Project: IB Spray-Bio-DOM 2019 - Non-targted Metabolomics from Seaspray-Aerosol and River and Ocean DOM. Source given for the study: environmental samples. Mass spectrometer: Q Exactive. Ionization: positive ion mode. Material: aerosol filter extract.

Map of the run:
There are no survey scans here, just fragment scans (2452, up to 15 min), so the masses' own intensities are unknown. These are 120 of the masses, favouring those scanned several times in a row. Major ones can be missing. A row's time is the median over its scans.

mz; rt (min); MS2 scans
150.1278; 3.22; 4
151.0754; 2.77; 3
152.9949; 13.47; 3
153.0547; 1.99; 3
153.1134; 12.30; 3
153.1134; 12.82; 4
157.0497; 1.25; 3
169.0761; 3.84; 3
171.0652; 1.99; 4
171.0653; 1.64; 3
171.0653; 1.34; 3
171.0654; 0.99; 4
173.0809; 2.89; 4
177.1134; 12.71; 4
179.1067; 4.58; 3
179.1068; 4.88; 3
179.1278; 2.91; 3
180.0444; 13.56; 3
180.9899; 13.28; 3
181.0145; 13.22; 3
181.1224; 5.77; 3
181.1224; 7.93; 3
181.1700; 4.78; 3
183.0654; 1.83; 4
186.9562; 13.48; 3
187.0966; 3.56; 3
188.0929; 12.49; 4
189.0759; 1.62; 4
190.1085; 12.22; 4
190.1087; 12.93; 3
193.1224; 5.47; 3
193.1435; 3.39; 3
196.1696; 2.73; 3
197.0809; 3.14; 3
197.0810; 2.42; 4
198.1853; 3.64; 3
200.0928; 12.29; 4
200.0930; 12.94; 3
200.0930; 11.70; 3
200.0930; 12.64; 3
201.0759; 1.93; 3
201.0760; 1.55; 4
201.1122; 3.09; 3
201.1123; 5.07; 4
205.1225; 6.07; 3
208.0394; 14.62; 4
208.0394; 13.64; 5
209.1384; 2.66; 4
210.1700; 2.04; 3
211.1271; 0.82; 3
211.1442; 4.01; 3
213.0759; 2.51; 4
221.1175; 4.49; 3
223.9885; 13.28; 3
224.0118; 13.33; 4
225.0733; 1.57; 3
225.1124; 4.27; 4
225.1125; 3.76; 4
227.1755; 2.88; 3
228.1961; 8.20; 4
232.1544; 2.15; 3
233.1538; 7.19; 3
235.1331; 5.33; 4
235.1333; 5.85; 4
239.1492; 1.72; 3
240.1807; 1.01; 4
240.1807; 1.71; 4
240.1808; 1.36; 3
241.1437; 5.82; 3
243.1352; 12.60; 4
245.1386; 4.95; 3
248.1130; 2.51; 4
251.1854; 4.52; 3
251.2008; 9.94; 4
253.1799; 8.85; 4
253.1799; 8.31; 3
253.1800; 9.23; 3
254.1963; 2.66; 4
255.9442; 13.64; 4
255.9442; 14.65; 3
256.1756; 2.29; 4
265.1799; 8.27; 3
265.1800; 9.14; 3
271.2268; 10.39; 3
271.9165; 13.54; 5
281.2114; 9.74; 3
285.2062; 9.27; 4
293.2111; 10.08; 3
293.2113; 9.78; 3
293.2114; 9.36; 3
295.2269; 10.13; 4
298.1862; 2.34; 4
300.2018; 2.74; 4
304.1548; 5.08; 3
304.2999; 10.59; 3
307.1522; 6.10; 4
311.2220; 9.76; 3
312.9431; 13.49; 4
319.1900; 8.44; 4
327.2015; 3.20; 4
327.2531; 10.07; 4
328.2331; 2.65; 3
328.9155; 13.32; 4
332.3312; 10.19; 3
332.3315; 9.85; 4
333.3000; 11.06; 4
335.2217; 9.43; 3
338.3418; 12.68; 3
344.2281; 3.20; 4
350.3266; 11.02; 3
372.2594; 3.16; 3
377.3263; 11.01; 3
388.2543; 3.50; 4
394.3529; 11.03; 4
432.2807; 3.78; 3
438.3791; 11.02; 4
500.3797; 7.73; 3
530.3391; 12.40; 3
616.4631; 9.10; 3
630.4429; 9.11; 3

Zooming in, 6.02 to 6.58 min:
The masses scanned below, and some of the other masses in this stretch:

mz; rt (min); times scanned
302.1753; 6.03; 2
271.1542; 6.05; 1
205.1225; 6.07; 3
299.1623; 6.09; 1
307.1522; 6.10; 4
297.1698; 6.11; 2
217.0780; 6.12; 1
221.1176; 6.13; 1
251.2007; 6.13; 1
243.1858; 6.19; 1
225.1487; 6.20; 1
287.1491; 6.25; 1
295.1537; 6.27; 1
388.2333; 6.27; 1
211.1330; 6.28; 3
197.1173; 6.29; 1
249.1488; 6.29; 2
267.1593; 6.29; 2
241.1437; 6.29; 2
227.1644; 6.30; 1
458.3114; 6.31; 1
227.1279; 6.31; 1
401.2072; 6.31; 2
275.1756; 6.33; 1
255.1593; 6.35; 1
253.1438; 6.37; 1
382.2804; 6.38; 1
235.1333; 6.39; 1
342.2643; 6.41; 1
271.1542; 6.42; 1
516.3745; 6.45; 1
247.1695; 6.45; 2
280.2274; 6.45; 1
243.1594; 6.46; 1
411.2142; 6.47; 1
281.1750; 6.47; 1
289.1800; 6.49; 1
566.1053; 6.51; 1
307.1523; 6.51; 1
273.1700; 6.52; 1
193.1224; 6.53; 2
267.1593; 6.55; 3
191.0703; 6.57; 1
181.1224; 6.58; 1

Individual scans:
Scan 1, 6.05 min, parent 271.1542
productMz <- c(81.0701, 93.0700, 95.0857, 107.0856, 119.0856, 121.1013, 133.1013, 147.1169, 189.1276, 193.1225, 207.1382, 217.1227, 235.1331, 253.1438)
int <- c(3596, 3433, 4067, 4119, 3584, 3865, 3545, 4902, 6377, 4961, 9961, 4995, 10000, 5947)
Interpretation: The ion is C14H23O5+. Confidence 1.00.
Peak formulas, by exact mass:
81.0701 C6H9+
93.0700 C7H9+
95.0857 C7H11+
107.0856 C8H11+
119.0856 C9H11+
147.1169 C11H15+
189.1276 C13H17O+
193.1225 C12H17O2+ (loss of C2H6O3)
207.1382 C13H19O2+ (loss of CH2O2 + H2O)
217.1227 C14H17O2+ (loss of 3 H2O)
235.1331 C14H19O3+ (loss of 2 H2O)
253.1438 C14H21O4+ (loss of H2O)

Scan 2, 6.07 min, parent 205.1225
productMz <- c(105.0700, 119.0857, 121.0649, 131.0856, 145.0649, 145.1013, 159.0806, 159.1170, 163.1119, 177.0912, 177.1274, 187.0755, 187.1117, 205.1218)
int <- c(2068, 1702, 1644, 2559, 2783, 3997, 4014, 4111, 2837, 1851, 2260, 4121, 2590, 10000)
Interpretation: The ion is C13H17O2+. Confidence 1.00.
Peak formulas, by exact mass:
105.0700 C8H9+
119.0857 C9H11+ (loss of C4H6O2)
121.0649 C8H9O+ (loss of C5H8O)
131.0856 C10H11+ (loss of C3H6O2)
145.0649 C10H9O+ (loss of C3H8O)
145.1013 C11H13+ (loss of C2H4O2)
159.0806 C11H11O+ (loss of C2H6O)
159.1170 C12H15+ (loss of CH2O2)
163.1119 C11H15O+ (loss of C2H2O)
177.0912 C11H13O2+ (loss of C2H4)
177.1274 C12H17O+ (loss of CO)
187.1117 C13H15O+ (loss of H2O)
205.1218 C13H17O2+ precursor

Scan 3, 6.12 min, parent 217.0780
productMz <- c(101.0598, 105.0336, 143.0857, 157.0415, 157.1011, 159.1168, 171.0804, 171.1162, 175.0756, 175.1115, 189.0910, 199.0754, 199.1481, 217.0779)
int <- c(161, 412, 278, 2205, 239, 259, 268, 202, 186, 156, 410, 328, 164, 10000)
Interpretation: Tentative composition C13H14OP+. This spectrum alone may not be enough to confirm it.

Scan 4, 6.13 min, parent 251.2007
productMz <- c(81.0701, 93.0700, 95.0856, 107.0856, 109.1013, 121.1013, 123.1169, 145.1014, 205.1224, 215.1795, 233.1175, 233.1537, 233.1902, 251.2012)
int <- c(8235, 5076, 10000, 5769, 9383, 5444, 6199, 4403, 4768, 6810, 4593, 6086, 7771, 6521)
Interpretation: The ion is C16H27O2+. Confidence 1.00.
Peak formulas, by exact mass:
81.0701 C6H9+
93.0700 C7H9+
95.0856 C7H11+
107.0856 C8H11+
109.1013 C8H13+
123.1169 C9H15+
215.1795 C16H23+ (loss of 2 H2O)
233.1902 C16H25O+ (loss of H2O)
251.2012 C16H27O2+ precursor

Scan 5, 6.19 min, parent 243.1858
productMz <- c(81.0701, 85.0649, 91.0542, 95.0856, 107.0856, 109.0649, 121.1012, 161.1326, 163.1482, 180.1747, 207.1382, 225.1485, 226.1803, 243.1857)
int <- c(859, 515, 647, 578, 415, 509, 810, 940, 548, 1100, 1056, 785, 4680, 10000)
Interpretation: Fragments with one fitting formula: 163.1482 C12H19+, 161.1326 C12H17+, 107.0856 C8H11+, 95.0856 C7H11+, 91.0542 C7H7+, 81.0701 C6H9+.

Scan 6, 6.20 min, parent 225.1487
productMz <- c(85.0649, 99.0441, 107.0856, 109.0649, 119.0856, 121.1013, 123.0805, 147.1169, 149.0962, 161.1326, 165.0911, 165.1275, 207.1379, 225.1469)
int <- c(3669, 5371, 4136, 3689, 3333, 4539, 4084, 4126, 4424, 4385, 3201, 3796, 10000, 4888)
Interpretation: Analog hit: 7-methylidene-10-oxo-4-propan-2-ylundec-5-enoic acid | C=C(C=CC(CCC(=O)O)C(C)C)CCC(C)=O | [M+H]+ | delta -28.0313 | -C2H4. 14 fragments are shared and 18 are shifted. Likely C13H20O3, observed as [M+H]+. The link is tentative.
Peak formulas, by exact mass:
85.0649 C5H9O+
99.0441 C5H7O2+
107.0856 C8H11+
109.0649 C7H9O+
119.0856 C9H11+
147.1169 C11H15+ (loss of C2H6O3)
149.0962 C10H13O+ (loss of C3H8O2)
161.1326 C12H17+ (loss of CH2O2 + H2O)
165.0911 C10H13O2+ (loss of C3H8O)
165.1275 C11H17O+ (loss of C2H4O2)
207.1379 C13H19O2+ (loss of H2O)
225.1469 C13H21O3+ precursor

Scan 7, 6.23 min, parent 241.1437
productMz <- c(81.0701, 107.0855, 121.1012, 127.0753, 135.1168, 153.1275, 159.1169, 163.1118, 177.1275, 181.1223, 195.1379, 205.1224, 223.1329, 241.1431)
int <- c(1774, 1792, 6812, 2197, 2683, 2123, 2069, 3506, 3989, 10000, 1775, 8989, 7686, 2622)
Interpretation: The ion is C13H21O4+. Confidence 1.00.
Peak formulas, by exact mass:
81.0701 C6H9+
107.0855 C8H11+
127.0753 C7H11O2+
135.1168 C10H15+
153.1275 C10H17O+ (loss of C3H4O3)
159.1169 C12H15+
163.1118 C11H15O+ (loss of C2H6O3)
177.1275 C12H17O+ (loss of CH2O2 + H2O)
181.1223 C11H17O2+ (loss of C2H4O2)
195.1379 C12H19O2+ (loss of CH2O2)
205.1224 C13H17O2+ (loss of 2 H2O)
223.1329 C13H19O3+ (loss of H2O)
241.1431 C13H21O4+ precursor

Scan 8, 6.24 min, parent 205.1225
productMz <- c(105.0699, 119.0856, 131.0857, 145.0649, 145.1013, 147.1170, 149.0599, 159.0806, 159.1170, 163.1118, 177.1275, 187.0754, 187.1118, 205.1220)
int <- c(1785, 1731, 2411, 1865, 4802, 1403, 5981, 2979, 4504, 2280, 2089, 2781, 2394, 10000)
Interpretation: The ion is C13H17O2+. Confidence 1.00.
Peak formulas, by exact mass:
105.0699 C8H9+
119.0856 C9H11+ (loss of C4H6O2)
131.0857 C10H11+ (loss of C3H6O2)
145.0649 C10H9O+ (loss of C3H8O)
145.1013 C11H13+ (loss of C2H4O2)
147.1170 C11H15+ (loss of C2H2O2)
149.0599 C9H9O2+ (loss of C4H8)
159.0806 C11H11O+ (loss of C2H6O)
159.1170 C12H15+ (loss of CH2O2)
163.1118 C11H15O+ (loss of C2H2O)
177.1275 C12H17O+ (loss of CO)
187.1118 C13H15O+ (loss of H2O)
205.1220 C13H17O2+ precursor

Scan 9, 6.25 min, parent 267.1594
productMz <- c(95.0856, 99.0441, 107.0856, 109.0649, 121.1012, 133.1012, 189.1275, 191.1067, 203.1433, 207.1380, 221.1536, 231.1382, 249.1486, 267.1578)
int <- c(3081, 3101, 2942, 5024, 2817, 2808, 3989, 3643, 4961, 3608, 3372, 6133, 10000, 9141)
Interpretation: The ion is C15H23O4+. Confidence 1.00. Likely class: Prenol lipids.
Peak formulas, by exact mass:
95.0856 C7H11+
99.0441 C5H7O2+
107.0856 C8H11+
109.0649 C7H9O+
189.1275 C13H17O+ (loss of C2H6O3)
191.1067 C12H15O2+ (loss of C3H8O2)
203.1433 C14H19O+ (loss of CH2O2 + H2O)
207.1380 C13H19O2+ (loss of C2H4O2)
221.1536 C14H21O2+ (loss of CH2O2)
231.1382 C15H19O2+ (loss of 2 H2O)
249.1486 C15H21O3+ (loss of H2O)
267.1578 C15H23O4+ precursor

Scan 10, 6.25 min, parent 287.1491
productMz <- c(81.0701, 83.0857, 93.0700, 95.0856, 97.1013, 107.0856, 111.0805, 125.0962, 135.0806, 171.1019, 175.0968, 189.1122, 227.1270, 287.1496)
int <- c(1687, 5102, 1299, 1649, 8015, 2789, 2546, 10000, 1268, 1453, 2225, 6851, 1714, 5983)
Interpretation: The ion is C14H23O6+. Confidence 0.99.
Peak formulas, by exact mass:
81.0701 C6H9+
83.0857 C6H11+
93.0700 C7H9+
95.0856 C7H11+
97.1013 C7H13+
107.0856 C8H11+
111.0805 C7H11O+
125.0962 C8H13O+
171.1019 C9H15O3+
175.0968 C8H15O4+
189.1122 C9H17O4+ (loss of C5H6O2)
227.1270 C12H19O4+ (loss of C2H4O2)
287.1496 C14H23O6+ precursor

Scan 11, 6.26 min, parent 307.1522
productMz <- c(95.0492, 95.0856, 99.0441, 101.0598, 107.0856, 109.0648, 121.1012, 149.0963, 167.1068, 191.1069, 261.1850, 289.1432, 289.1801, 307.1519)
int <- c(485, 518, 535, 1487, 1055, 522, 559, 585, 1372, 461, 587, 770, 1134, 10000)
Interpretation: Ion C15H24NaO5+, likely [M+Na]+ of C15H24O5; structure open. Confidence 0.91.
Peak formulas, by exact mass:
95.0492 C6H7O+
95.0856 C7H11+
99.0441 C5H7O2+
101.0598 C5H9O2+
107.0856 C8H11+
109.0648 C7H9O+
149.0963 C10H13O+
167.1068 C10H15O2+
191.1069 C12H15O2+
307.1519 C15H24NaO5+ precursor

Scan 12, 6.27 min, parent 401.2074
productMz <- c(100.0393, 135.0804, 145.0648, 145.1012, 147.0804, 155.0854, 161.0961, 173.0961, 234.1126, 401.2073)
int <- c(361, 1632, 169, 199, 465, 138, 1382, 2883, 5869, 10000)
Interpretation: Ion C22H29N2O5+, likely [M+H]+ of C22H28N2O5; structure open. Confidence 0.88.
Possible structures for C22H28N2O5 [M+H]+ (probability):
CC(Cc1ccc(OCC2CNC(=O)O2)cc1)NCC(O)COc1ccccc1 (in silico) 20%
not listed 80%
Peak formulas, by exact mass:
100.0393 C4H6NO2+
147.0804 C10H11O+
161.0961 C11H13O+
173.0961 C12H13O+
234.1126 C13H16NO3+
401.2073 C22H29N2O5+ precursor

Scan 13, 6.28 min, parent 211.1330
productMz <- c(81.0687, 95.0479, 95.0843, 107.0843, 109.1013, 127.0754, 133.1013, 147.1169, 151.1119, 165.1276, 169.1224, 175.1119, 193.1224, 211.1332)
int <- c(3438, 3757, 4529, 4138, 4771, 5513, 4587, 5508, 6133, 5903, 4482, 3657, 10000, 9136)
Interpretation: Ion C12H19O3+, likely [M+H]+ of C12H18O3; structure open. Confidence 0.83.
Peak formulas, by exact mass:
109.1013 C8H13+
127.0754 C7H11O2+ (loss of C5H8O)
147.1169 C11H15+ (loss of CH2O2 + H2O)
151.1119 C10H15O+ (loss of C2H4O2)
165.1276 C11H17O+ (loss of CH2O2)
169.1224 C10H17O2+ (loss of C2H2O)
175.1119 C12H15O+ (loss of 2 H2O)
193.1224 C12H17O2+ (loss of H2O)
211.1332 C12H19O3+ precursor

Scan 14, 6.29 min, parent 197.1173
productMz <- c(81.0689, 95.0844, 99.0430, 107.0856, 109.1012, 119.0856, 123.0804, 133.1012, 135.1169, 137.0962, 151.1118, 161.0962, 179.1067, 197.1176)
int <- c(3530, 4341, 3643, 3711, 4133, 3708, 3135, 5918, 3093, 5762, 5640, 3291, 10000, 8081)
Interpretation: The ion is C11H17O3+. Confidence 1.00.
Possible structures for C11H16O3 [M+H]+ (probability):
Loliolide, CC1(C)CC(O)CC2(C)OC(=O)C=C12 18%
not listed 82%
Peak formulas, by exact mass:
107.0856 C8H11+ (loss of C3H6O3)
109.1012 C8H13+ (loss of C3H4O3)
119.0856 C9H11+ (loss of C2H6O3)
135.1169 C10H15+ (loss of CH2O3)
137.0962 C9H13O+ (loss of C2H4O2)
151.1118 C10H15O+ (loss of CH2O2)
161.0962 C11H13O+ (loss of 2 H2O)
179.1067 C11H15O2+ (loss of H2O)
197.1176 C11H17O3+ precursor

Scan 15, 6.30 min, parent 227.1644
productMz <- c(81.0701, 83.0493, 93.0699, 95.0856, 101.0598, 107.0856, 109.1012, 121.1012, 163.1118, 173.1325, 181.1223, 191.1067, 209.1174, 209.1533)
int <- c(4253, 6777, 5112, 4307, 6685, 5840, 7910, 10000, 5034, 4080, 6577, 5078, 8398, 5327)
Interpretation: Mass differences fit H2O to 209.1533, C2H6O to 181.1223, 3 H2O to 173.1325. Fragments with one fitting formula: 109.1012 C8H13+, 107.0856 C8H11+, 101.0598 C5H9O2+, 95.0856 C7H11+, 93.0699 C7H9+, 83.0493 C5H7O+, 81.0701 C6H9+.

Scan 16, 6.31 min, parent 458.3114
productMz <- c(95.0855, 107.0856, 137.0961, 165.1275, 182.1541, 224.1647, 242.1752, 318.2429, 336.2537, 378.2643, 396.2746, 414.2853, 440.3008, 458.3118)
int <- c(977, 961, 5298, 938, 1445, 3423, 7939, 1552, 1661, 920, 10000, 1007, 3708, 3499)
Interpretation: The ion is C24H44NO7+. Confidence 0.94.
Peak formulas, by exact mass:
95.0855 C7H11+
107.0856 C8H11+
137.0961 C9H13O+
165.1275 C11H17O+
182.1541 C11H20NO+
224.1647 C13H22NO2+
242.1752 C13H24NO3+
336.2537 C20H34NO3+
378.2643 C22H36NO4+
396.2746 C22H38NO5+ (loss of C2H6O2)
414.2853 C22H40NO6+ (loss of C2H4O)
440.3008 C24H42NO6+ (loss of H2O)
458.3118 C24H44NO7+ precursor

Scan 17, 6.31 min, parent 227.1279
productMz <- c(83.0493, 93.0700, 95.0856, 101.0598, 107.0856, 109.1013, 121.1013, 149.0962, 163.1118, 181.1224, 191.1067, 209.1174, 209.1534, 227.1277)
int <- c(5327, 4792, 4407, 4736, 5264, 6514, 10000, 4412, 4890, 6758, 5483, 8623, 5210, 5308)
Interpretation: The ion is C12H19O4+. Confidence 0.99.
Peak formulas, by exact mass:
83.0493 C5H7O+
93.0700 C7H9+
95.0856 C7H11+
101.0598 C5H9O2+
107.0856 C8H11+
109.1013 C8H13+
149.0962 C10H13O+ (loss of C2H6O3)
163.1118 C11H15O+ (loss of CH2O2 + H2O)
181.1224 C11H17O2+ (loss of CH2O2)
191.1067 C12H15O2+ (loss of 2 H2O)
209.1174 C12H17O3+ (loss of H2O)
227.1277 C12H19O4+ precursor

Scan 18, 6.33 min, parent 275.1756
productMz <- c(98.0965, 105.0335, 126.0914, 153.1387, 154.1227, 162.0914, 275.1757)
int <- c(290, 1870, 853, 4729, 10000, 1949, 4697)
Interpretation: [M+H]+ of C16H22N2O2; best candidate, uncertain: N-[3-(2-oxoazepan-1-yl)propyl]benzamide, O=C(NCCCN1CCCCCC1=O)c1ccccc1. Confidence 0.66. Likely class: Benzene and substituted derivatives.
Possible structures for C16H22N2O2 [M+H]+ (probability):
N-[3-(2-oxoazepan-1-yl)propyl]benzamide, O=C(NCCCN1CCCCCC1=O)c1ccccc1 66%
not listed 34%
Peak formulas, by exact mass:
105.0335 C7H5O+
126.0914 C7H12NO+
153.1387 C9H17N2+
154.1227 C9H16NO+
162.0914 C10H12NO+
275.1757 C16H23N2O2+ precursor

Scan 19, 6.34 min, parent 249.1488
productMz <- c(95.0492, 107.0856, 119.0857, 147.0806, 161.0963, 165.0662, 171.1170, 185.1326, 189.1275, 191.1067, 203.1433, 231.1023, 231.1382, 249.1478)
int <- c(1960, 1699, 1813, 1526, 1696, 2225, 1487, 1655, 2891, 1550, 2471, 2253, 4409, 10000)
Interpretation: The ion is C15H21O3+. Confidence 1.00. Likely class: Prenol lipids.
Peak formulas, by exact mass:
95.0492 C6H7O+
107.0856 C8H11+
119.0857 C9H11+
147.0806 C10H11O+
161.0963 C11H13O+ (loss of C4H8O2)
171.1170 C13H15+ (loss of C2H6O3)
185.1326 C14H17+ (loss of CH2O2 + H2O)
189.1275 C13H17O+ (loss of C2H4O2)
191.1067 C12H15O2+ (loss of C3H6O)
203.1433 C14H19O+ (loss of CH2O2)
231.1382 C15H19O2+ (loss of H2O)
249.1478 C15H21O3+ precursor

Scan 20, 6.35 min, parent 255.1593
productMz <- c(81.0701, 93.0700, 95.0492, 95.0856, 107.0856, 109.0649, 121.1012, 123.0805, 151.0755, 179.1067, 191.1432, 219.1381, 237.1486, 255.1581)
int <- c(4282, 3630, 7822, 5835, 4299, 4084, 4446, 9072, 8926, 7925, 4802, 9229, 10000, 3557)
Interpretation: Ion C14H23O4+, likely [M+H]+ of C14H22O4; structure open. Confidence 0.84.
Possible structures for C14H22O4 [M+H]+ (probability):
CC1CCC2C(C)OC3OC4(C)CCC1C32OO4 31%
merulin A, CC1(C)CCC(=O)C2(C)OOC3CC12CCC3O 8%
CC1CCC2CCOC3OC4(C)CCC1C23OO4 4%
CC1CC2(C)OC(C)(C1O)C1(C)OC2C(C)C1=O (in silico) 3%
not listed 54%
Peak formulas, by exact mass:
81.0701 C6H9+
93.0700 C7H9+
95.0492 C6H7O+
95.0856 C7H11+
107.0856 C8H11+
109.0649 C7H9O+
151.0755 C9H11O2+
179.1067 C11H15O2+ (loss of C3H8O2)
191.1432 C13H19O+ (loss of CH2O2 + H2O)
219.1381 C14H19O2+ (loss of 2 H2O)
237.1486 C14H21O3+ (loss of H2O)
255.1581 C14H23O4+ precursor

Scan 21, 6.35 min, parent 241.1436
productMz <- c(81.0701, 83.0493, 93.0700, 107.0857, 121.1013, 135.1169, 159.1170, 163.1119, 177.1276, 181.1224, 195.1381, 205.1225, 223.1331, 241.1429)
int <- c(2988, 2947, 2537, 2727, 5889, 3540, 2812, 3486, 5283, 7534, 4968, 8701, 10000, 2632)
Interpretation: Level 3: related to the [M+H-H2O]+ ion of 2-(6-hydroxy-6-methyloctyl)-2H-furan-5-one, CCC(C)(O)CCCCCC1C=CC(=O)O1, with +O2 (+31.9898 Da). (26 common, 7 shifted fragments) That gives C13H21O4+. The scaffold is a hypothesis.
Peak formulas, by exact mass:
81.0701 C6H9+
83.0493 C5H7O+
93.0700 C7H9+
107.0857 C8H11+
135.1169 C10H15+
181.1224 C11H17O2+ (loss of C2H4O2)
195.1381 C12H19O2+ (loss of CH2O2)
205.1225 C13H17O2+ (loss of 2 H2O)
223.1331 C13H19O3+ (loss of H2O)
241.1429 C13H21O4+ precursor

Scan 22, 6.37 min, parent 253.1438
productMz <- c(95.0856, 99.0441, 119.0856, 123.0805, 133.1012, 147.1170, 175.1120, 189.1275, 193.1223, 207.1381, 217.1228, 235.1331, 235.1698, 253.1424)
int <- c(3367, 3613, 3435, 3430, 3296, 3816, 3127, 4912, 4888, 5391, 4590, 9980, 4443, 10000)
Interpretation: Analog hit: artemisinin | CC1CCC2C(C)C(=O)OC3OC4(C)CCC1C32OO4 | [M+H-H2O]+ | delta -12.0000 | -C. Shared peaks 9, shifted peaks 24. That gives C14H21O4+. Treat the relationship as a lead only.
Peak formulas, by exact mass:
95.0856 C7H11+
99.0441 C5H7O2+
119.0856 C9H11+
147.1170 C11H15+
175.1120 C12H15O+ (loss of C2H6O3)
189.1275 C13H17O+ (loss of CH2O2 + H2O)
193.1223 C12H17O2+ (loss of C2H4O2)
207.1381 C13H19O2+ (loss of CH2O2)
217.1228 C14H17O2+ (loss of 2 H2O)
235.1331 C14H19O3+ (loss of H2O)
253.1424 C14H21O4+ precursor

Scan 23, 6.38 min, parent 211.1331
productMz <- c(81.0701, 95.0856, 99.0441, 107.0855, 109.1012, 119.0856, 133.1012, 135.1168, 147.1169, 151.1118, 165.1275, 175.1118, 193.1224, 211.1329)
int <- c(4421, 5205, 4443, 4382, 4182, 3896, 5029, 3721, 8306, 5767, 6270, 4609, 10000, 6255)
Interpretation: Ion C12H19O3+, likely [M+H]+ of C12H18O3; structure open. Confidence 0.83.
Peak formulas, by exact mass:
81.0701 C6H9+
95.0856 C7H11+
99.0441 C5H7O2+
107.0855 C8H11+
109.1012 C8H13+
119.0856 C9H11+ (loss of C3H8O3)
135.1168 C10H15+ (loss of C2H4O3)
147.1169 C11H15+ (loss of CH2O2 + H2O)
151.1118 C10H15O+ (loss of C2H4O2)
165.1275 C11H17O+ (loss of CH2O2)
175.1118 C12H15O+ (loss of 2 H2O)
193.1224 C12H17O2+ (loss of H2O)
211.1329 C12H19O3+ precursor

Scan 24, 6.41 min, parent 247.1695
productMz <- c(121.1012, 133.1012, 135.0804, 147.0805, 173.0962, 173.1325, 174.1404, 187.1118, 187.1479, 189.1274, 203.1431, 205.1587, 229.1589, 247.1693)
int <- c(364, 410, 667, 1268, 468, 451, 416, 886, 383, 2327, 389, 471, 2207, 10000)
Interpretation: The ion is C16H23O2+. Confidence 1.00.
Peak formulas, by exact mass:
147.0805 C10H11O+
173.0962 C12H13O+ (loss of C4H10O)
173.1325 C13H17+ (loss of C3H6O2)
174.1404 C13H18+•
187.1118 C13H15O+ (loss of C3H8O)
187.1479 C14H19+ (loss of C2H4O2)
189.1274 C13H17O+ (loss of C3H6O)
203.1431 C14H19O+ (loss of C2H4O)
205.1587 C14H21O+ (loss of C2H2O)
229.1589 C16H21O+ (loss of H2O)
247.1693 C16H23O2+ precursor

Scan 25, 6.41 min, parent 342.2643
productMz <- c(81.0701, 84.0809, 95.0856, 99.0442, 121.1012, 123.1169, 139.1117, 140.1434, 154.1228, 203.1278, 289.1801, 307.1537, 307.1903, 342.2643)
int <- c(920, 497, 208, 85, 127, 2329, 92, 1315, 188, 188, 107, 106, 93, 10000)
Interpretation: The ion is C19H36NO4+. Confidence 1.00. Likely class: Fatty Acyls.
Peak formulas, by exact mass:
81.0701 C6H9+
84.0809 C5H10N+
95.0856 C7H11+
123.1169 C9H15+
140.1434 C9H18N+
154.1228 C9H16NO+
203.1278 C10H19O4+
342.2643 C19H36NO4+ precursor

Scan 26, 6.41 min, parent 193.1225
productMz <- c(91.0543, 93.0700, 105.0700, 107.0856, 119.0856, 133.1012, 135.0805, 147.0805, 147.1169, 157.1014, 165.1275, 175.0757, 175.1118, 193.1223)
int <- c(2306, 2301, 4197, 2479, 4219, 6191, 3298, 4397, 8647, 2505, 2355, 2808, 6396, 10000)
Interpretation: The ion is C12H17O2+. Confidence 1.00.
Peak formulas, by exact mass:
91.0543 C7H7+
93.0700 C7H9+
105.0700 C8H9+ (loss of C4H8O2)
107.0856 C8H11+ (loss of C4H6O2)
119.0856 C9H11+ (loss of C3H6O2)
147.0805 C10H11O+ (loss of C2H6O)
147.1169 C11H15+ (loss of CH2O2)
157.1014 C12H13+ (loss of 2 H2O)
165.1275 C11H17O+ (loss of CO)
175.1118 C12H15O+ (loss of H2O)
193.1223 C12H17O2+ precursor

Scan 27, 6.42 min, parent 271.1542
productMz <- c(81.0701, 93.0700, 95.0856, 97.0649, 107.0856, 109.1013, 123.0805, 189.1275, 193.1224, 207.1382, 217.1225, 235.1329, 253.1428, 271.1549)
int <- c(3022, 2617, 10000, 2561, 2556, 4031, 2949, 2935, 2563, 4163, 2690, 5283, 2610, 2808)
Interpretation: The ion is C14H23O5+. Confidence 0.99.
Peak formulas, by exact mass:
81.0701 C6H9+
93.0700 C7H9+
95.0856 C7H11+
97.0649 C6H9O+
107.0856 C8H11+
109.1013 C8H13+
189.1275 C13H17O+
193.1224 C12H17O2+ (loss of C2H6O3)
207.1382 C13H19O2+ (loss of CH2O2 + H2O)
217.1225 C14H17O2+ (loss of 3 H2O)
235.1329 C14H19O3+ (loss of 2 H2O)
253.1428 C14H21O4+ (loss of H2O)
271.1549 C14H23O5+ precursor

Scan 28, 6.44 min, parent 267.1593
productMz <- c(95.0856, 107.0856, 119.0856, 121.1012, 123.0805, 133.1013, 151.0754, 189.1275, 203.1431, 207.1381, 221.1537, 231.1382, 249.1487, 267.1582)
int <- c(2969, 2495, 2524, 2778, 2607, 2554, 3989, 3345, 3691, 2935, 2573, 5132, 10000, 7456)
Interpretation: The ion is C15H23O4+. Confidence 1.00. Likely class: Prenol lipids. May be an in-source fragment.
Peak formulas, by exact mass:
95.0856 C7H11+
107.0856 C8H11+
119.0856 C9H11+
151.0754 C9H11O2+
189.1275 C13H17O+ (loss of C2H6O3)
203.1431 C14H19O+ (loss of CH2O2 + H2O)
207.1381 C13H19O2+ (loss of C2H4O2)
221.1537 C14H21O2+ (loss of CH2O2)
231.1382 C15H19O2+ (loss of 2 H2O)
249.1487 C15H21O3+ (loss of H2O)
267.1582 C15H23O4+ precursor

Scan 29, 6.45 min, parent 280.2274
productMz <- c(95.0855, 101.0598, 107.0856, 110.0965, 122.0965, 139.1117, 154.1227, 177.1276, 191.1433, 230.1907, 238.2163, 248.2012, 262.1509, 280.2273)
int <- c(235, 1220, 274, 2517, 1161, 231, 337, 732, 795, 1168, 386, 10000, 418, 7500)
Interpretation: The ion is C17H30NO2+. Confidence 0.99.
Peak formulas, by exact mass:
101.0598 C5H9O2+
110.0965 C7H12N+
122.0965 C8H12N+
177.1276 C12H17O+
191.1433 C13H19O+ (loss of C4H11NO)
230.1907 C16H24N+
248.2012 C16H26NO+ (loss of CH4O)
280.2273 C17H30NO2+ precursor

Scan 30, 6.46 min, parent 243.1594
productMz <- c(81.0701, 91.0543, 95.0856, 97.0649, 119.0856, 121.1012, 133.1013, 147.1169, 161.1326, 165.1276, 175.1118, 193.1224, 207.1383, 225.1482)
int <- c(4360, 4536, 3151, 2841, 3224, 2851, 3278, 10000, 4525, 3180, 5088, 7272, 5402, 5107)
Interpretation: The ion is C13H23O4+. Confidence 0.99.
Peak formulas, by exact mass:
81.0701 C6H9+
91.0543 C7H7+
95.0856 C7H11+
97.0649 C6H9O+
119.0856 C9H11+
147.1169 C11H15+
161.1326 C12H17+
165.1276 C11H17O+ (loss of C2H6O3)
175.1118 C12H15O+
193.1224 C12H17O2+
207.1383 C13H19O2+ (loss of 2 H2O)
225.1482 C13H21O3+ (loss of H2O)

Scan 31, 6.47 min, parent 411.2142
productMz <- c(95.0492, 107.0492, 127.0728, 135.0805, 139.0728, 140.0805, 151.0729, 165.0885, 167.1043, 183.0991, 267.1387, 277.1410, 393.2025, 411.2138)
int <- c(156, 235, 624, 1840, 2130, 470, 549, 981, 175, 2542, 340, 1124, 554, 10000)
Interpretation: Ion C21H27N6O3+, likely [M+H]+ of C21H26N6O3; structure open. Confidence 0.90. Likely class: Benzene and substituted derivatives.
Possible structures for C21H26N6O3 [M+H]+ (probability):
CC(C)(c1ccc(O)cc1)c1ccc(OCC(O)CNc2nc(N)nc(N)n2)cc1 (in silico) 21%
not listed 79%
Peak formulas, by exact mass:
95.0492 C6H7O+
107.0492 C7H7O+
165.0885 C6H9N6+
167.1043 C6H11N6+
183.0991 C6H11N6O+
277.1410 C12H17N6O2+
393.2025 C21H25N6O2+ (loss of H2O)
411.2138 C21H27N6O3+ precursor

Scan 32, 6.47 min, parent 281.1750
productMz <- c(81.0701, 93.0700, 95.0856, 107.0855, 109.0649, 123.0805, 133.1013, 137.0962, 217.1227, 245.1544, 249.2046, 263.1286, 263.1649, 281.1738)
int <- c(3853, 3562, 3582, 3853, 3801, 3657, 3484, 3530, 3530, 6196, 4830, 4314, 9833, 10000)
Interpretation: The ion is C16H25O4+. Confidence 0.99.
Peak formulas, by exact mass:
81.0701 C6H9+
93.0700 C7H9+
95.0856 C7H11+
107.0855 C8H11+
109.0649 C7H9O+
137.0962 C9H13O+
217.1227 C14H17O2+
245.1544 C16H21O2+ (loss of 2 H2O)
263.1649 C16H23O3+ (loss of H2O)
281.1738 C16H25O4+ precursor

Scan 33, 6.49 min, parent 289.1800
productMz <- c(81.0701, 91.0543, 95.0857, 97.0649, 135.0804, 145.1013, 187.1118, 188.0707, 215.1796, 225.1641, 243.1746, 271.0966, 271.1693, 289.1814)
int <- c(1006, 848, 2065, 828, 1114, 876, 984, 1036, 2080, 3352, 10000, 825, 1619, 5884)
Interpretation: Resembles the [M+H-H2O]+ spectrum of 7-hydroxy-1,4a-dimethyl-9-oxo-7-propan-2-yl-2,3,4,4b,5,6,10,10a-octahydrophenanthrene-1-carboxylic acid (CC(C)C1(O)C=C2C(=O)CC3C(C)(C(=O)O)CCCC3(C)C2CC1, m/z 317.2111); the precursor differs by -C2H4. (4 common, 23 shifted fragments) That gives C18H25O3+. Treat the relationship as a lead only.
Peak formulas, by exact mass:
81.0701 C6H9+
91.0543 C7H7+
95.0857 C7H11+
97.0649 C6H9O+
145.1013 C11H13+
187.1118 C13H15O+
215.1796 C16H23+ (loss of C2H2O3)
225.1641 C17H21+ (loss of CH2O2 + H2O)
243.1746 C17H23O+ (loss of CH2O2)
271.1693 C18H23O2+ (loss of H2O)
289.1814 C18H25O3+ precursor

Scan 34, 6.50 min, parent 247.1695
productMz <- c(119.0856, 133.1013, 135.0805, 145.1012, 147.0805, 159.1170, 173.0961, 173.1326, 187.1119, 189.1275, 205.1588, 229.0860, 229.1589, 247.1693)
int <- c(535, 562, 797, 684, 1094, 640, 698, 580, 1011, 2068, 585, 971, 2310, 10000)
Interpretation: The ion is C16H23O2+. Confidence 1.00.
Peak formulas, by exact mass:
119.0856 C9H11+
145.1012 C11H13+
147.0805 C10H11O+
159.1170 C12H15+ (loss of C4H8O2)
173.0961 C12H13O+ (loss of C4H10O)
173.1326 C13H17+ (loss of C3H6O2)
187.1119 C13H15O+ (loss of C3H8O)
189.1275 C13H17O+ (loss of C3H6O)
205.1588 C14H21O+ (loss of C2H2O)
229.1589 C16H21O+ (loss of H2O)
247.1693 C16H23O2+ precursor

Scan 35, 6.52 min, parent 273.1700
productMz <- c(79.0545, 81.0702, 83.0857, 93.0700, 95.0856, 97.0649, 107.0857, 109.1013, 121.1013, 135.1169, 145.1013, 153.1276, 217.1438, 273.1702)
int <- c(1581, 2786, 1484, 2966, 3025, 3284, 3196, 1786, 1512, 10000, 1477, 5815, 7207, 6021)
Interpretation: Ion C14H25O5+, likely [M+H]+ of C14H24O5; structure open. Confidence 0.83.
Peak formulas, by exact mass:
79.0545 C6H7+
81.0702 C6H9+
83.0857 C6H11+
93.0700 C7H9+
95.0856 C7H11+
97.0649 C6H9O+
107.0857 C8H11+
109.1013 C8H13+
135.1169 C10H15+
145.1013 C11H13+
153.1276 C10H17O+
217.1438 C11H21O4+ (loss of C3H4O)
273.1702 C14H25O5+ precursor

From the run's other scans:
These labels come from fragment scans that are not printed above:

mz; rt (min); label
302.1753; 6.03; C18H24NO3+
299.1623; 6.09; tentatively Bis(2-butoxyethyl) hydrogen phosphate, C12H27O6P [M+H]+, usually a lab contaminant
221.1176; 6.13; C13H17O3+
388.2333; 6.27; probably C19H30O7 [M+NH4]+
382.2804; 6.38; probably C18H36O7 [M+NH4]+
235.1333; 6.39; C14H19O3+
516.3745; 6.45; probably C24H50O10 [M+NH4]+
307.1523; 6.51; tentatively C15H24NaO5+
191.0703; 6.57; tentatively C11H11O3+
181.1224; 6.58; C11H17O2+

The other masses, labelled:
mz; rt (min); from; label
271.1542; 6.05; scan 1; C14H23O5+
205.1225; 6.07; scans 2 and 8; C13H17O2+
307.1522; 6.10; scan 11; probably C15H24O5 [M+Na]+
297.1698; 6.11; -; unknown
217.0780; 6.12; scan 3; tentatively C13H14OP+
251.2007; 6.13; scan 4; C16H27O2+
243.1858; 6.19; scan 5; unknown
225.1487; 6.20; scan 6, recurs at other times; probably C13H20O3 [M+H]+ (perhaps background, or a peak's tail)
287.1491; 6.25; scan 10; C14H23O6+
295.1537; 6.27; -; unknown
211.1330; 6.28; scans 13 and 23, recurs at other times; probably C12H18O3 [M+H]+ (perhaps background, or a peak's tail)
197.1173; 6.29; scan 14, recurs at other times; C11H17O3+ (perhaps background, or a peak's tail)
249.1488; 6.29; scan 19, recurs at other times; C15H21O3+ (perhaps background, or a peak's tail)
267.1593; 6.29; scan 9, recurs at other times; C15H23O4+ (perhaps background, or a peak's tail)
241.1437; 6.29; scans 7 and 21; C13H21O4+
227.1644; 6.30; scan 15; unknown
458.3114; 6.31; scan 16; C24H44NO7+
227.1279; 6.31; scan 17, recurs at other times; C12H19O4+ (perhaps background, or a peak's tail)
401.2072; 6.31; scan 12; probably C22H28N2O5 [M+H]+
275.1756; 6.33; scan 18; tentatively N-[3-(2-oxoazepan-1-yl)propyl]benzamide, C16H22N2O2 [M+H]+
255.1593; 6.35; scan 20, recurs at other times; probably C14H22O4 [M+H]+ (perhaps background, or a peak's tail)
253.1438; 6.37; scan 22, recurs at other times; C14H21O4+ (perhaps background, or a peak's tail)
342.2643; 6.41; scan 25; C19H36NO4+
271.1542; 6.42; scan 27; C14H23O5+
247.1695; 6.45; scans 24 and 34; C16H23O2+
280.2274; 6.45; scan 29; C17H30NO2+
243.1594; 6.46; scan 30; C13H23O4+
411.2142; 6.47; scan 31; probably C21H26N6O3 [M+H]+
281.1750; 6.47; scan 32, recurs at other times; C16H25O4+ (perhaps background, or a peak's tail)
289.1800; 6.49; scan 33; C18H25O3+
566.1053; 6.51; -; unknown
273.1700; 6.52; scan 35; probably C14H24O5 [M+H]+
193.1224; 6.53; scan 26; C12H17O2+
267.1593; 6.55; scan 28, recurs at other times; C15H23O4+ (perhaps background, or a peak's tail)